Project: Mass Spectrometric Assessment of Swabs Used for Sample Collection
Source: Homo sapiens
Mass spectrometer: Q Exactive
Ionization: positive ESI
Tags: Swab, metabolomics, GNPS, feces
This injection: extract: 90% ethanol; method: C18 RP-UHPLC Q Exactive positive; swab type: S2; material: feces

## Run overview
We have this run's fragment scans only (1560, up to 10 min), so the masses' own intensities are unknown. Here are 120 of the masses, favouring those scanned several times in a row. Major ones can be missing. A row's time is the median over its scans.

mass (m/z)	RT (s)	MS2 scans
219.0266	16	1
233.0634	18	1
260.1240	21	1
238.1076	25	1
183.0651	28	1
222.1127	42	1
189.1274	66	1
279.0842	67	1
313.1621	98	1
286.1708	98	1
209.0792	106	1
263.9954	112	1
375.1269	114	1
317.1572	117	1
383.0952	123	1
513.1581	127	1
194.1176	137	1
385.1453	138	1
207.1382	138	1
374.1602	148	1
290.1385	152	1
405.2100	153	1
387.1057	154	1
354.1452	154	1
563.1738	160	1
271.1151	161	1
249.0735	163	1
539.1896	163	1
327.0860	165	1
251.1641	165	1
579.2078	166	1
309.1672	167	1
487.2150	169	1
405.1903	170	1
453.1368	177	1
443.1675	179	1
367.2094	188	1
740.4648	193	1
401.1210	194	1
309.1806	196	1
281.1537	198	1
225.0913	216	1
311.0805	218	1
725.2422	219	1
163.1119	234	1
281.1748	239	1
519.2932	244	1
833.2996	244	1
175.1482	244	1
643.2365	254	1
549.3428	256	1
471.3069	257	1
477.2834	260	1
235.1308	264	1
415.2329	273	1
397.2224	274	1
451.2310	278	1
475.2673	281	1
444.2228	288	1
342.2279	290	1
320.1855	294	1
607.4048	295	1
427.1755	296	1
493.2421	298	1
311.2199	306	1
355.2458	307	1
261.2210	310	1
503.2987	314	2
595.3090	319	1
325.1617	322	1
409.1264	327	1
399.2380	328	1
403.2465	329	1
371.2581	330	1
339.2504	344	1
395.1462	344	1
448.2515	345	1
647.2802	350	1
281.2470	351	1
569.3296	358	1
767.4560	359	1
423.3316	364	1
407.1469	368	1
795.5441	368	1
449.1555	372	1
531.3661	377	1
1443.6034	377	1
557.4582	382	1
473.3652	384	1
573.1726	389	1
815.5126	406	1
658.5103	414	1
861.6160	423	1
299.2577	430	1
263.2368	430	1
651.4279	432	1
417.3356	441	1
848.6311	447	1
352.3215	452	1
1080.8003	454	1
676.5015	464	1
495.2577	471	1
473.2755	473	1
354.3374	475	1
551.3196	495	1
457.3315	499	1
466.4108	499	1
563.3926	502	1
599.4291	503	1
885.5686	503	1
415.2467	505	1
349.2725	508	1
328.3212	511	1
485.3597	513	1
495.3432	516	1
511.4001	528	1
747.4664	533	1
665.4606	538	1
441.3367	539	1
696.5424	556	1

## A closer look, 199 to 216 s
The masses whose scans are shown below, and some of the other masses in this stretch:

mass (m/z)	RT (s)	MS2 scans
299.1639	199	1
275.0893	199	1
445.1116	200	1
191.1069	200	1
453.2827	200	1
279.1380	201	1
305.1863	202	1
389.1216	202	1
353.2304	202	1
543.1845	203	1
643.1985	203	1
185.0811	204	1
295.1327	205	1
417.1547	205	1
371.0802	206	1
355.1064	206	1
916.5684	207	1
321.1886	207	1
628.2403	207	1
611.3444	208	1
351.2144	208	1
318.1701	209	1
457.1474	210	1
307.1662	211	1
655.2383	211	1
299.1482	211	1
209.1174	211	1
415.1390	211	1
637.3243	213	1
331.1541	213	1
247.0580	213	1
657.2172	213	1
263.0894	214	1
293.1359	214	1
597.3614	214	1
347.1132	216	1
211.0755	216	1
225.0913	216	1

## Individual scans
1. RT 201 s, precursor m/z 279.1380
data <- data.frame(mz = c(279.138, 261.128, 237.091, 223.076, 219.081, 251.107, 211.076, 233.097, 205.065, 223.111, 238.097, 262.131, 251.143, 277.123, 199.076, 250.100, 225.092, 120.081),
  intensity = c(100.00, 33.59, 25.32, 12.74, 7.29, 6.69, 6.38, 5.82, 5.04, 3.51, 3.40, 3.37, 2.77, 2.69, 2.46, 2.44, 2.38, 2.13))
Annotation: The ion is C19H19O2+.
Peak formulas, by exact mass: 199.076 = C13H11O2+ (C6H8 lost); 205.065 = C15H9O+ (C4H10O lost); 211.076 = C14H11O2+ (C5H8 lost); 219.081 = C16H11O+ (C3H8O lost); 223.076 = C15H11O2+ (C4H8 lost); 225.092 = C15H13O2+ (C4H6 lost); 233.097 = C17H13O+ (C2H6O lost); 237.091 = C16H13O2+ (C3H6 lost); 251.107 = C17H15O2+ (C2H4 lost); 251.143 = C18H19O+ (CO lost); 261.128 = C19H17O+ (H2O lost); 279.138 = C19H19O2+ (precursor)

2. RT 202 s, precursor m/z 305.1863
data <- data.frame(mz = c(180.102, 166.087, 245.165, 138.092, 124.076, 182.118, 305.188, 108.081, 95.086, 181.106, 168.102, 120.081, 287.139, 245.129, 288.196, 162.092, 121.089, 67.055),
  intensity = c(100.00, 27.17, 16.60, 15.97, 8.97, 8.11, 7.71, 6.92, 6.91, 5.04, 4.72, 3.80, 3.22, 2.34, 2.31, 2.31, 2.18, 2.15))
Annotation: The ion is C17H25N2O3+.
Peak formulas, by exact mass: 95.086 = C7H11+; 108.081 = C7H10N+ (C10H15NO3 lost); 124.076 = C7H10NO+ (C10H15NO2 lost); 138.092 = C8H12NO+ (C9H13NO2 lost); 166.087 = C9H12NO2+ (C8H13NO lost); 168.102 = C9H14NO2+ (C8H11NO lost); 180.102 = C10H14NO2+ (C7H11NO lost); 182.118 = C10H16NO2+ (C7H9NO lost); 245.165 = C15H21N2O+ (C2H4O2 lost); 305.188 = C17H25N2O3+ (precursor)

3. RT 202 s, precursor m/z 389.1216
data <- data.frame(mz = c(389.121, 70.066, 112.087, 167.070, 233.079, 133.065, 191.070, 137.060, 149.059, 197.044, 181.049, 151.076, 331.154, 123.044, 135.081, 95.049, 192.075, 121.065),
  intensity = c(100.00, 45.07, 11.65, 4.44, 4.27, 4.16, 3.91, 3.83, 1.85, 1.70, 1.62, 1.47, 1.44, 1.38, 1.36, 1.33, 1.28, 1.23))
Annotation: By mass alone: 112.087 C5H10N3+, 70.066 C4H8N+.

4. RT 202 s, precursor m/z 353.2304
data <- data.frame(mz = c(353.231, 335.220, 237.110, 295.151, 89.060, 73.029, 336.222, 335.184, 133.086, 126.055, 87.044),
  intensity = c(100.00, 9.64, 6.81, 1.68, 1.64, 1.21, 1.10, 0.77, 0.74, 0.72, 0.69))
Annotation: Likely formula C18H34O5 ([M+Na]+, ion C18H34NaO5+).
Peak formulas, by exact mass: 73.029 = C3H5O2+; 87.044 = C4H7O2+; 237.110 = C11H18NaO4+ (C7H16O lost); 295.151 = C14H24NaO5+ (C4H10 lost); 335.220 = C18H32NaO4+ (H2O lost); 353.231 = C18H34NaO5+ (precursor)

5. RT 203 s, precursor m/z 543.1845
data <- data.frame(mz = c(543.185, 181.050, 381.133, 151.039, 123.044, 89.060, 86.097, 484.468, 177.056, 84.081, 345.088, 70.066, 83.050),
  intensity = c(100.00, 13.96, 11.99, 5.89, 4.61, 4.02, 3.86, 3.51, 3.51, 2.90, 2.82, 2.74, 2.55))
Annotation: Neutral losses: C6H10O5 to 381.133. By mass alone: 89.060 C4H9O2+, 86.097 C5H12N+, 84.081 C5H10N+, 83.050 C5H7O+, 70.066 C4H8N+.

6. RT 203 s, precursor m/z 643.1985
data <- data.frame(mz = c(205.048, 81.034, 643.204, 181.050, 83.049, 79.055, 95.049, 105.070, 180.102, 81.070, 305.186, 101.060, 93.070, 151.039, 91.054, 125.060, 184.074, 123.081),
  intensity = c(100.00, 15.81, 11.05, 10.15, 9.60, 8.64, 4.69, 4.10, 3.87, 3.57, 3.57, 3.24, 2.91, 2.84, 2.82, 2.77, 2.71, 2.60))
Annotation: Tentative composition C30H36NaO14+.
Peak formulas, by exact mass: 79.055 = C6H7+; 81.034 = C5H5O+; 83.049 = C5H7O+; 95.049 = C6H7O+; 105.070 = C8H9+; 181.050 = C9H9O4+; 205.048 = C9H10NaO4+; 643.204 = C30H36NaO14+ (precursor)

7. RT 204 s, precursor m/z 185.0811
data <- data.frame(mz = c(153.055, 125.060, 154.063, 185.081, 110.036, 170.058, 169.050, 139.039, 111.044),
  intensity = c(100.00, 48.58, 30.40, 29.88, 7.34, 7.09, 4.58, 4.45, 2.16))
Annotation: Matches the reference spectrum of 3,4,5-Trimethoxyphenol. Formula C9H12O4, ion [M+H]+, structure COc1cc(O)cc(OC)c1OC. Class: Benzenoids / Phenols.
Peak formulas, by exact mass: 111.044 = C6H7O2+ (C3H6O2 lost); 125.060 = C7H9O2+ (C2H4O2 lost); 139.039 = C7H7O3+ (C2H6O lost); 153.055 = C8H9O3+ (CH4O lost); 154.063 = C8H10O3+•; 185.081 = C9H13O4+ (precursor)

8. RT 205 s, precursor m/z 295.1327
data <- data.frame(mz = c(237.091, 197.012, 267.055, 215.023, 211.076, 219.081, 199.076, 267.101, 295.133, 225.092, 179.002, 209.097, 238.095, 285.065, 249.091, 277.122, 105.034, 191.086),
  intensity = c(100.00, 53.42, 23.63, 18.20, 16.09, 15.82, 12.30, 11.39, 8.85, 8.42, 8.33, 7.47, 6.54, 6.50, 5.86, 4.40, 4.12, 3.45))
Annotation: Likely formula C19H18O3 ([M+H]+, ion C19H19O3+).
Peak formulas, by exact mass: 105.034 = C7H5O+ (C12H14O2 lost); 199.076 = C13H11O2+ (C6H8O lost); 209.097 = C15H13O+ (C4H6O2 lost); 211.076 = C14H11O2+ (C5H8O lost); 219.081 = C16H11O+ (C3H8O2 lost); 225.092 = C15H13O2+ (C4H6O lost); 237.091 = C16H13O2+ (C3H6O lost); 249.091 = C17H13O2+ (C2H6O lost); 277.122 = C19H17O2+ (H2O lost); 295.133 = C19H19O3+ (precursor)
Candidates for C19H18O3 [M+H]+, with the chance of each: O=C1C=CCCc2ccc(O)c(c2)-c2cc(ccc2O)CC1 (0.14); O=C1C=CCCCc2ccc(O)c(c2)-c2cc(ccc2O)C1 (0.08); O=C1C=CCc2ccc(O)c(c2)-c2cc(ccc2O)CCC1 (0.03); other (0.75)

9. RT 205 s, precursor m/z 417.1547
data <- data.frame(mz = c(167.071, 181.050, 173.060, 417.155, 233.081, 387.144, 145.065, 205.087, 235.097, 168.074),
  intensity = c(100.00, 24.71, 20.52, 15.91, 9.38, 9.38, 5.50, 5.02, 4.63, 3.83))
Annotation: The ion is C22H25O8+. Class: Furanoid lignans.
Peak formulas, by exact mass: 145.065 = C10H9O+; 167.071 = C9H11O3+; 173.060 = C11H9O2+; 181.050 = C9H9O4+; 205.087 = C12H13O3+; 233.081 = C13H13O4+ (C9H12O4 lost); 235.097 = C13H15O4+ (C9H10O4 lost); 387.144 = C21H23O7+ (CH2O lost); 417.155 = C22H25O8+ (precursor)

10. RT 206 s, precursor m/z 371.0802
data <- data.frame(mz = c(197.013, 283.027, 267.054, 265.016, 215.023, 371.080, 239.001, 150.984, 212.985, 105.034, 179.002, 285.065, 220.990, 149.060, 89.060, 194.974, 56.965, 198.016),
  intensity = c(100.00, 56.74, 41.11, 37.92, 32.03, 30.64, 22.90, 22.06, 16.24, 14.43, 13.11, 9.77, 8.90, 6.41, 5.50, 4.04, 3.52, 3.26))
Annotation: Formula candidates: C16H19O8S+ 0.54. The first would be C16H18O8S as [M+H]+. Assuming C16H19O8S+: peaks explained: 283.027 C12H11O6S+, 267.054 C9H15O7S+, 265.016 C12H9O5S+, 239.001 C10H7O5S+, 215.023 C5H11O7S+, 212.985 C8H5O5S+, 197.013 C5H9O6S+, 179.002 C5H7O5S+, 149.060 C9H9O2+, 105.034 C7H5O+, 89.060 C4H9O2+.

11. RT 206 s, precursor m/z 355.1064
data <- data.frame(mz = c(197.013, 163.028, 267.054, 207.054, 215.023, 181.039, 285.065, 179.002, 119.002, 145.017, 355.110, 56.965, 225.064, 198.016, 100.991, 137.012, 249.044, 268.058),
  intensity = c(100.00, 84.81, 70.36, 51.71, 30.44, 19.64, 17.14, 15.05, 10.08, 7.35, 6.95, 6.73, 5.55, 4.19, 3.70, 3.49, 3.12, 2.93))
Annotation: Reads as metal adduct ion.

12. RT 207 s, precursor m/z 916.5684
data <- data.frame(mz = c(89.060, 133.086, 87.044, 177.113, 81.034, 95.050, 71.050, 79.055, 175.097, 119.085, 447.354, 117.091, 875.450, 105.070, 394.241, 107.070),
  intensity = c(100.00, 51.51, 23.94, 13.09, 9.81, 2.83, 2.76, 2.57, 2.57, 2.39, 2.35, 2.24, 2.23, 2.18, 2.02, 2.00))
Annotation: Likely OCCOCCOCCOCCOCCOCCOCCOCCOCCOCCOCCOCCOCCOCCOCCOCCOCCOCCOCCOCCO (C40H82O21, [M+NH4]+). Class: Organooxygen compounds.
Peak formulas, by exact mass: 81.034 = C5H5O+; 87.044 = C4H7O2+; 89.060 = C4H9O2+ from *CCOCCO; 133.086 = C6H13O3+ from *CCOCCOCCO; 177.113 = C8H17O4+ from *CCOCCOCCOCCO
Candidates for C40H82O21 [M+NH4]+, with the chance of each: OCCOCCOCCOCCOCCOCCOCCOCCOCCOCCOCCOCCOCCOCCOCCOCCOCCOCCOCCOCCO (0.76); other (0.24)

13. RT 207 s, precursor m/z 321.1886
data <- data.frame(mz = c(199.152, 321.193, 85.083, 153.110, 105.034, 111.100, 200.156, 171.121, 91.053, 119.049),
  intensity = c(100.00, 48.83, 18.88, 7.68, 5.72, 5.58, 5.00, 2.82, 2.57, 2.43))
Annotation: Formula candidates: C19H29O2S+ 0.58. The first would be C19H28O2S as [M+H]+. Assuming C19H29O2S+: fragments: 199.152 C12H23S+, 105.034 C7H5O+.

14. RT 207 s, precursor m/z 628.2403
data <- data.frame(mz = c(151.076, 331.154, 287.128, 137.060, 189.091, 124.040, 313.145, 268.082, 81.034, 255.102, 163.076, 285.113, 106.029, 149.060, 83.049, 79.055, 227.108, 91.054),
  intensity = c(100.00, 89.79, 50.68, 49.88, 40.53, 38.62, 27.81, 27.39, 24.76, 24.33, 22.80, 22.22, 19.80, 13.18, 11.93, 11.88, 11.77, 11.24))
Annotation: By mass alone: 124.040 C6H6NO2+, 91.054 C7H7+, 83.049 C5H7O+, 81.034 C5H5O+, 79.055 C6H7+. Formula candidates: C32H38NO12+ 0.23.

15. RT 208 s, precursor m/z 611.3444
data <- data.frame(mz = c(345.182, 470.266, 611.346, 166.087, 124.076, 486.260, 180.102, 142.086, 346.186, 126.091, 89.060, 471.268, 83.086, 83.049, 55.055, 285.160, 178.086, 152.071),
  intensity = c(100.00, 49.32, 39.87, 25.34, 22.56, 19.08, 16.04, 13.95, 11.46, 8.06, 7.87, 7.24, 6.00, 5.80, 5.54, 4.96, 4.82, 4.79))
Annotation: Likely formula C33H46N4O7 ([M+H]+, ion C33H47N4O7+). Class: Tetrapyrroles and derivatives.
Peak formulas, by exact mass: 55.055 = C4H7+; 83.049 = C5H7O+; 83.086 = C6H11+; 124.076 = C7H10NO+; 126.091 = C7H12NO+; 142.086 = C7H12NO2+; 152.071 = C8H10NO2+; 166.087 = C9H12NO2+; 178.086 = C10H12NO2+; 180.102 = C10H14NO2+; 285.160 = C17H21N2O2+; 345.182 = C19H25N2O4+; 470.266 = C26H36N3O5+ (C7H11NO2 lost); 486.260 = C26H36N3O6+ (C7H11NO lost); 611.346 = C33H47N4O7+ (precursor)
Candidates for C33H46N4O7 [M+H]+, with the chance of each: CCC1C(C=C2NC(Cc3[nH]c(CC4NC(=O)C(C(C)O)=C4C)c(C)c3CCC(=O)O)=C(CCC(=O)O)C2C)NC(=O)C1C (0.09); CCC1C(CC2=NC(Cc3[nH]c(CC4NC(=O)C(CCO)=C4C)c(C)c3CCC(=O)O)C(CCC(=O)O)=C2C)NC(=O)C1C (in silico) (0.07); CCC1=C(C)C(Cc2[nH]c(Cc3[nH]c(CC4NC(=O)C(C)C4CCO)c(C)c3CCC(=O)O)c(CCC(=O)O)c2C)NC1=O (in silico) (0.04); other (0.80)

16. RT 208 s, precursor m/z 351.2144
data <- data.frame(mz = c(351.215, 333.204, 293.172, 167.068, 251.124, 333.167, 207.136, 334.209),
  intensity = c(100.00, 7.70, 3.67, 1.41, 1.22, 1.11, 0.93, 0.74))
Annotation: Likely formula C18H32O5 ([M+Na]+, ion C18H32NaO5+).
Peak formulas, by exact mass: 167.068 = C7H12NaO3+ (C11H20O2 lost); 207.136 = C11H20NaO2+ (C7H12O3 lost); 293.172 = C15H26NaO4+ (C3H6O lost); 333.204 = C18H30NaO4+ (H2O lost); 351.215 = C18H32NaO5+ (precursor)

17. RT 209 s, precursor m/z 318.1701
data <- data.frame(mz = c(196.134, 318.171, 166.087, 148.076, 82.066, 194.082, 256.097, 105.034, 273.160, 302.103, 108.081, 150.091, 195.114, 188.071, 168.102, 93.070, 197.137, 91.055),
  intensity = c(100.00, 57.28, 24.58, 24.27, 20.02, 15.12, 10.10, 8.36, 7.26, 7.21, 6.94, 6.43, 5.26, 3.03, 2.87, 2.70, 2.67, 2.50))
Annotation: Tentative: cocaethylene (C18H23NO4, [M+H]+), c1ccccc1C(=O)OC1CC2CCC(C1C(=O)OCC)N2C, or a close isomer. Belongs to Benzenoids / Benzene and substituted derivatives.
Peak formulas, by exact mass: 82.066 = C5H8N+; 91.055 = C7H7+; 105.034 = C7H5O+; 108.081 = C7H10N+; 150.091 = C9H12NO+ (C9H12O3 lost); 168.102 = C9H14NO2+ (C9H10O2 lost); 196.134 = C11H18NO2+ (C7H6O2 lost); 318.171 = C18H24NO4+ (precursor)

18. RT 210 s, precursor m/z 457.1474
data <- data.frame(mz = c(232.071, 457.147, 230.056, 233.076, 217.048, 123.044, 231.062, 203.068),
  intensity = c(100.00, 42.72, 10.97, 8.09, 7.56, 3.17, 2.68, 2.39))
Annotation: Likely formula C22H26O9 ([M+Na]+, ion C22H26NaO9+).
Peak formulas, by exact mass: 217.048 = C10H10NaO4+; 230.056 = C11H11NaO4+•; 232.071 = C11H13NaO4+•; 457.147 = C22H26NaO9+ (precursor)
Candidates for C22H26O9 [M+Na]+, with the chance of each: COc1cc(C(=O)C(CO)Oc2c(OC)cc(C=CCO)cc2OC)cc(OC)c1O (in silico) (0.12); COc1cc(C(O)C(CO)Oc2c(OC)cc(C=CCO)cc2OC)cc2c1OCO2 (in silico) (0.05); other (0.83)

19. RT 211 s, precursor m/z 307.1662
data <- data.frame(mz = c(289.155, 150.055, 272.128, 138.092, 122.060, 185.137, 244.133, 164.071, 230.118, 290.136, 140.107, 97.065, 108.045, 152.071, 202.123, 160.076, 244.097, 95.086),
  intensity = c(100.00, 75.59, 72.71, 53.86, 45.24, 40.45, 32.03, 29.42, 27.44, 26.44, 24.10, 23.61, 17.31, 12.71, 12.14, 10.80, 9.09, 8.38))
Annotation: The ion is C16H23N2O4+.
Peak formulas, by exact mass: 95.086 = C7H11+; 97.065 = C6H9O+; 108.045 = C6H6NO+ (C10H17NO3 lost); 122.060 = C7H8NO+ (C9H15NO3 lost); 138.092 = C8H12NO+ (C8H11NO3 lost); 140.107 = C8H14NO+ (C8H9NO3 lost); 150.055 = C8H8NO2+ (C8H15NO2 lost); 152.071 = C8H10NO2+ (C8H13NO2 lost); 160.076 = C10H10NO+ (C6H13NO3 lost); 164.071 = C9H10NO2+ (C7H13NO2 lost); 202.123 = C13H16NO+ (C3H7NO3 lost); 230.118 = C14H16NO2+ (C2H7NO2 lost); 244.097 = C14H14NO3+; 244.133 = C15H18NO2+ (CH5NO2 lost); 272.128 = C16H18NO3+ (H2O + NH3 lost); 289.155 = C16H21N2O3+ (H2O lost)

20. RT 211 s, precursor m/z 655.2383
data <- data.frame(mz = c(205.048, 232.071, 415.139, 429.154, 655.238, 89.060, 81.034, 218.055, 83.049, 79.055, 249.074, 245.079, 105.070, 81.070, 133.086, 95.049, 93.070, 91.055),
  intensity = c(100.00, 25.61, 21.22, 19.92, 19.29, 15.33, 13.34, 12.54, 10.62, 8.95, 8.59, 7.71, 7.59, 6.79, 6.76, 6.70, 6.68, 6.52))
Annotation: Likely formula C32H40O13 ([M+Na]+, ion C32H40NaO13+).
Peak formulas, by exact mass: 79.055 = C6H7+; 81.034 = C5H5O+; 81.070 = C6H9+; 83.049 = C5H7O+; 89.060 = C4H9O2+; 91.055 = C7H7+; 93.070 = C7H9+; 95.049 = C6H7O+; 105.070 = C8H9+; 133.086 = C6H13O3+; 205.048 = C9H10NaO4+; 218.055 = C10H11NaO4+•; 232.071 = C11H13NaO4+•; 245.079 = C12H14NaO4+; 249.074 = C11H14NaO5+; 655.238 = C32H40NaO13+ (precursor)

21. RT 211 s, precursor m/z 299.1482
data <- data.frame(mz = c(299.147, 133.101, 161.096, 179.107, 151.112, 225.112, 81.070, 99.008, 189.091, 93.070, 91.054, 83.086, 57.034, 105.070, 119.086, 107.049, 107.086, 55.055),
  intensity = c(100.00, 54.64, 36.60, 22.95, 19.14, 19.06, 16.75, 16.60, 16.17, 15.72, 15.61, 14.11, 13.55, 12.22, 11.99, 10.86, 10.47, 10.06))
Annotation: Neutral losses: C6H12O6 to 119.086. Formula candidates: C15H23O6+ 0.78. The first would be C15H22O6 as [M+H]+. Assuming C15H23O6+: assigned ions: 225.112 C12H17O4+, 189.091 C12H13O2+, 179.107 C11H15O2+, 161.096 C11H13O+, 151.112 C10H15O+, 133.101 C10H13+, 119.086 C9H11+, 107.086 C8H11+, 107.049 C7H7O+, 105.070 C8H9+, 99.008 C4H3O3+, 93.070 C7H9+, 91.054 C7H7+, 83.086 C6H11+, 81.070 C6H9+, 57.034 C3H5O+, 55.055 C4H7+. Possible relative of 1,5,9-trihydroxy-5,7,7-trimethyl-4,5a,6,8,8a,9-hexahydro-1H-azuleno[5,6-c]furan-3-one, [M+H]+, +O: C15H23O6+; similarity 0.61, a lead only.

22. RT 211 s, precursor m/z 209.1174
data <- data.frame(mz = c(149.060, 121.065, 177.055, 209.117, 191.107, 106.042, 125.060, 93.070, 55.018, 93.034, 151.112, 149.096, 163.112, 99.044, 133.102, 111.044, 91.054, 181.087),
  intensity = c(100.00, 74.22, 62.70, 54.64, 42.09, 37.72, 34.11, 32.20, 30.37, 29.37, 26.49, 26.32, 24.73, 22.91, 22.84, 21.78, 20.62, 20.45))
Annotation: The ion is C12H17O3+.
Peak formulas, by exact mass: 55.018 = C3H3O+ (C9H14O2 lost); 91.054 = C7H7+ (C5H10O3 lost); 93.034 = C6H5O+ (C6H12O2 lost); 93.070 = C7H9+ (C5H8O3 lost); 99.044 = C5H7O2+ (C7H10O lost); 106.042 = C7H6O+•; 111.044 = C6H7O2+ (C6H10O lost); 121.065 = C8H9O+ (C4H8O2 lost); 125.060 = C7H9O2+ (C5H8O lost); 133.102 = C10H13+ (C2H4O3 lost); 149.060 = C9H9O2+ (C3H8O lost); 149.096 = C10H13O+ (C2H4O2 lost); 151.112 = C10H15O+ (C2H2O2 lost); 163.112 = C11H15O+ (CH2O2 lost); 181.087 = C10H13O3+ (C2H4 lost); 191.107 = C12H15O2+ (H2O lost); 209.117 = C12H17O3+ (precursor)

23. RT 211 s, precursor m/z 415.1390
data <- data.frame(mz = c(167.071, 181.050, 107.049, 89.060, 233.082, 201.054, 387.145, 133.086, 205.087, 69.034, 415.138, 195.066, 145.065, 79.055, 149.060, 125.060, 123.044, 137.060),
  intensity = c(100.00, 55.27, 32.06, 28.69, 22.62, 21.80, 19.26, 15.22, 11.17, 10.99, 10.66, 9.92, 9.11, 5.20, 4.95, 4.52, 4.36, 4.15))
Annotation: The ion is C22H23O8+.
Peak formulas, by exact mass: 69.034 = C4H5O+; 79.055 = C6H7+; 89.060 = C4H9O2+; 107.049 = C7H7O+; 123.044 = C7H7O2+; 125.060 = C7H9O2+; 133.086 = C6H13O3+; 137.060 = C8H9O2+; 145.065 = C10H9O+; 149.060 = C9H9O2+; 167.071 = C9H11O3+; 181.050 = C9H9O4+; 195.066 = C10H11O4+; 201.054 = C12H9O3+; 205.087 = C12H13O3+; 233.082 = C13H13O4+ (C9H10O4 lost); 387.145 = C21H23O7+ (CO lost); 415.138 = C22H23O8+ (precursor)

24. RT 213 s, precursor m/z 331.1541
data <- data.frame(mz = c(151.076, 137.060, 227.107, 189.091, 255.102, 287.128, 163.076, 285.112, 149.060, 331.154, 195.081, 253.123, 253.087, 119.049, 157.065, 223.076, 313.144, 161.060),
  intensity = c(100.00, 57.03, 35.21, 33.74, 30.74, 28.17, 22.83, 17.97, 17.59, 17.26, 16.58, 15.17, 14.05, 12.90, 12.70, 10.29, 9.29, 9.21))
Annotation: The ion is C19H23O5+.
Peak formulas, by exact mass: 119.049 = C8H7O+; 137.060 = C8H9O2+ (C11H14O3 lost); 149.060 = C9H9O2+ (C10H14O3 lost); 151.076 = C9H11O2+ (C10H12O3 lost); 157.065 = C11H9O+ (C8H14O4 lost); 161.060 = C10H9O2+ (C9H14O3 lost); 163.076 = C10H11O2+ (C9H12O3 lost); 189.091 = C12H13O2+ (C7H10O3 lost); 195.081 = C14H11O+ (C5H12O4 lost); 227.107 = C15H15O2+ (C4H8O3 lost); 253.087 = C16H13O3+; 253.123 = C17H17O2+ (C2H6O3 lost); 255.102 = C16H15O3+ (C3H8O2 lost); 285.112 = C17H17O4+ (C2H6O lost); 287.128 = C17H19O4+ (C2H4O lost); 313.144 = C19H21O4+ (H2O lost); 331.154 = C19H23O5+ (precursor)

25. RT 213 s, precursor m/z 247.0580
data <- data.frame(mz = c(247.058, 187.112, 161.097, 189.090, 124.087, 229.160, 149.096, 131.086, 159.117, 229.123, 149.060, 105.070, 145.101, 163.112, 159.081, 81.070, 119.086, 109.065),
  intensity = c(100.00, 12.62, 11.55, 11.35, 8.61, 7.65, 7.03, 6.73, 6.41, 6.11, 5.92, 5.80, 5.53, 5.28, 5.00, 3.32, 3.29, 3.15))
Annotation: By mass alone: 124.087 C6H10N3+, 119.086 C9H11+, 109.065 C7H9O+, 105.070 C8H9+, 81.070 C6H9+.

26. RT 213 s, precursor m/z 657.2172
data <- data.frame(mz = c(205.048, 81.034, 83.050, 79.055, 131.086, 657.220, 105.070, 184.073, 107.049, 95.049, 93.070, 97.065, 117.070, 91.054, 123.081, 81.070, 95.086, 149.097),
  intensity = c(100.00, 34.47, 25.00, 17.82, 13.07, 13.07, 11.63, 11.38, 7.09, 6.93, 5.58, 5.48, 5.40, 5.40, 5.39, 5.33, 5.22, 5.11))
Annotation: By mass alone: 149.097 C10H13O+, 131.086 C10H11+, 123.081 C8H11O+, 117.070 C9H9+, 107.049 C7H7O+, 105.070 C8H9+, 97.065 C6H9O+, 95.086 C7H11+, 95.049 C6H7O+, 93.070 C7H9+, 91.054 C7H7+, 83.050 C5H7O+, 81.070 C6H9+, 81.034 C5H5O+, 79.055 C6H7+. Formula candidates: C26H42O17P+ 0.15.

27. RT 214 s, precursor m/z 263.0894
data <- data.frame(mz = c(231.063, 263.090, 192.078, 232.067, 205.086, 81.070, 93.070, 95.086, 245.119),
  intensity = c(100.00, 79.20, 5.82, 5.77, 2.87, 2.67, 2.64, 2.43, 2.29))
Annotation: Likely formula C12H16O5 ([M+Na]+, ion C12H16NaO5+).
Peak formulas, by exact mass: 231.063 = C11H12NaO4+ (CH4O lost); 263.090 = C12H16NaO5+ (precursor)

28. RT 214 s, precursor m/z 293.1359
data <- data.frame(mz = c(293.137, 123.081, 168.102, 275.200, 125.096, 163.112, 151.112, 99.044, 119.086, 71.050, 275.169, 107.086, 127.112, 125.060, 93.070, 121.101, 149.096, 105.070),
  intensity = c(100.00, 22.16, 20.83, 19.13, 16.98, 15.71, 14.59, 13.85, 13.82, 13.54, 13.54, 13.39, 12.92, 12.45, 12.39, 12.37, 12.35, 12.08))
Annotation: The ion is C14H22NaO5+. Another ion of the same compound would help confirm this.
Peak formulas, by exact mass: 71.050 = C4H7O+; 93.070 = C7H9+; 99.044 = C5H7O2+ (C9H15NaO3 lost); 105.070 = C8H9+ (C6H13NaO5 lost); 107.086 = C8H11+ (C6H11NaO5 lost); 119.086 = C9H11+ (C5H11NaO5 lost); 121.101 = C9H13+ (C5H9NaO5 lost); 123.081 = C8H11O+ (C6H11NaO4 lost); 125.060 = C7H9O2+ (C7H13NaO3 lost); 125.096 = C8H13O+ (C6H9NaO4 lost); 127.112 = C8H15O+ (C6H7NaO4 lost); 149.096 = C10H13O+ (C4H9NaO4 lost); 151.112 = C10H15O+ (C4H7NaO4 lost); 163.112 = C11H15O+ (C3H7NaO4 lost); 293.137 = C14H22NaO5+ (precursor)

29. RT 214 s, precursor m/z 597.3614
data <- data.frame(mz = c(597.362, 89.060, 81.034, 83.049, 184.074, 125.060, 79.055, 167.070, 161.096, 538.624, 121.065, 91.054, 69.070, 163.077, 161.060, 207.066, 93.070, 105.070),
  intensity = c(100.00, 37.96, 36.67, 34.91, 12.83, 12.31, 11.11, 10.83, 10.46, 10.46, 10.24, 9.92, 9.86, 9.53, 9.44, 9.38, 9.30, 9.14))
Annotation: By mass alone: 125.060 C7H9O2+, 121.065 C8H9O+, 105.070 C8H9+, 93.070 C7H9+, 91.054 C7H7+, 89.060 C4H9O2+, 83.049 C5H7O+, 81.034 C5H5O+, 79.055 C6H7+, 69.070 C5H9+.

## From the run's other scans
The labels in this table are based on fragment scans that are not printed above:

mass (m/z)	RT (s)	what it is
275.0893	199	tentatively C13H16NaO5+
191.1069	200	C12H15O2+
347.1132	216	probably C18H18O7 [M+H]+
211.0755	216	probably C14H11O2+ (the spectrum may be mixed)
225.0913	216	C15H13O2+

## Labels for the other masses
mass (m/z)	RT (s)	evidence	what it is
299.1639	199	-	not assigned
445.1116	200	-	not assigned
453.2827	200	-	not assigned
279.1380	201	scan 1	C19H19O2+
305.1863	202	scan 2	C17H25N2O3+
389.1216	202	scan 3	not assigned
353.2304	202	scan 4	probably C18H34O5 [M+Na]+
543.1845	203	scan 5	not assigned
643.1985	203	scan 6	tentatively C30H36NaO14+
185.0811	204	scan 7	putatively 3,4,5-Trimethoxyphenol, C9H12O4 [M+H]+
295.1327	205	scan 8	probably C19H18O3 [M+H]+
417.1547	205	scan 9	C22H25O8+
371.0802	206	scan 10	not assigned
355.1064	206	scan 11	probably a metal adduct ion
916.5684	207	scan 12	likely OCCOCCOCCOCCOCCOCCOCCOCCOCCOCCOCCOCCOCCOCCOCCOCCOCCOCCOCCOCCO, C40H82O21 [M+NH4]+, usually a lab contaminant
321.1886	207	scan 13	not assigned
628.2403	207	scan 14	not assigned
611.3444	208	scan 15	probably C33H46N4O7 [M+H]+
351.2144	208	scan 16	probably C18H32O5 [M+Na]+
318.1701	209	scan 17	tentatively cocaethylene or an isomer, C18H23NO4 [M+H]+
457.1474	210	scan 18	probably C22H26O9 [M+Na]+
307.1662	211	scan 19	C16H23N2O4+
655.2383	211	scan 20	probably C32H40O13 [M+Na]+
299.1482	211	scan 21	not assigned
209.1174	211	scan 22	C12H17O3+
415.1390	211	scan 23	C22H23O8+
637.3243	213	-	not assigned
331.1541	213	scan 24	C19H23O5+
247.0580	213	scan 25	not assigned
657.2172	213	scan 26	not assigned
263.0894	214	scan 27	probably C12H16O5 [M+Na]+
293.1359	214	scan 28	probably C14H22NaO5+
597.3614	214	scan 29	not assigned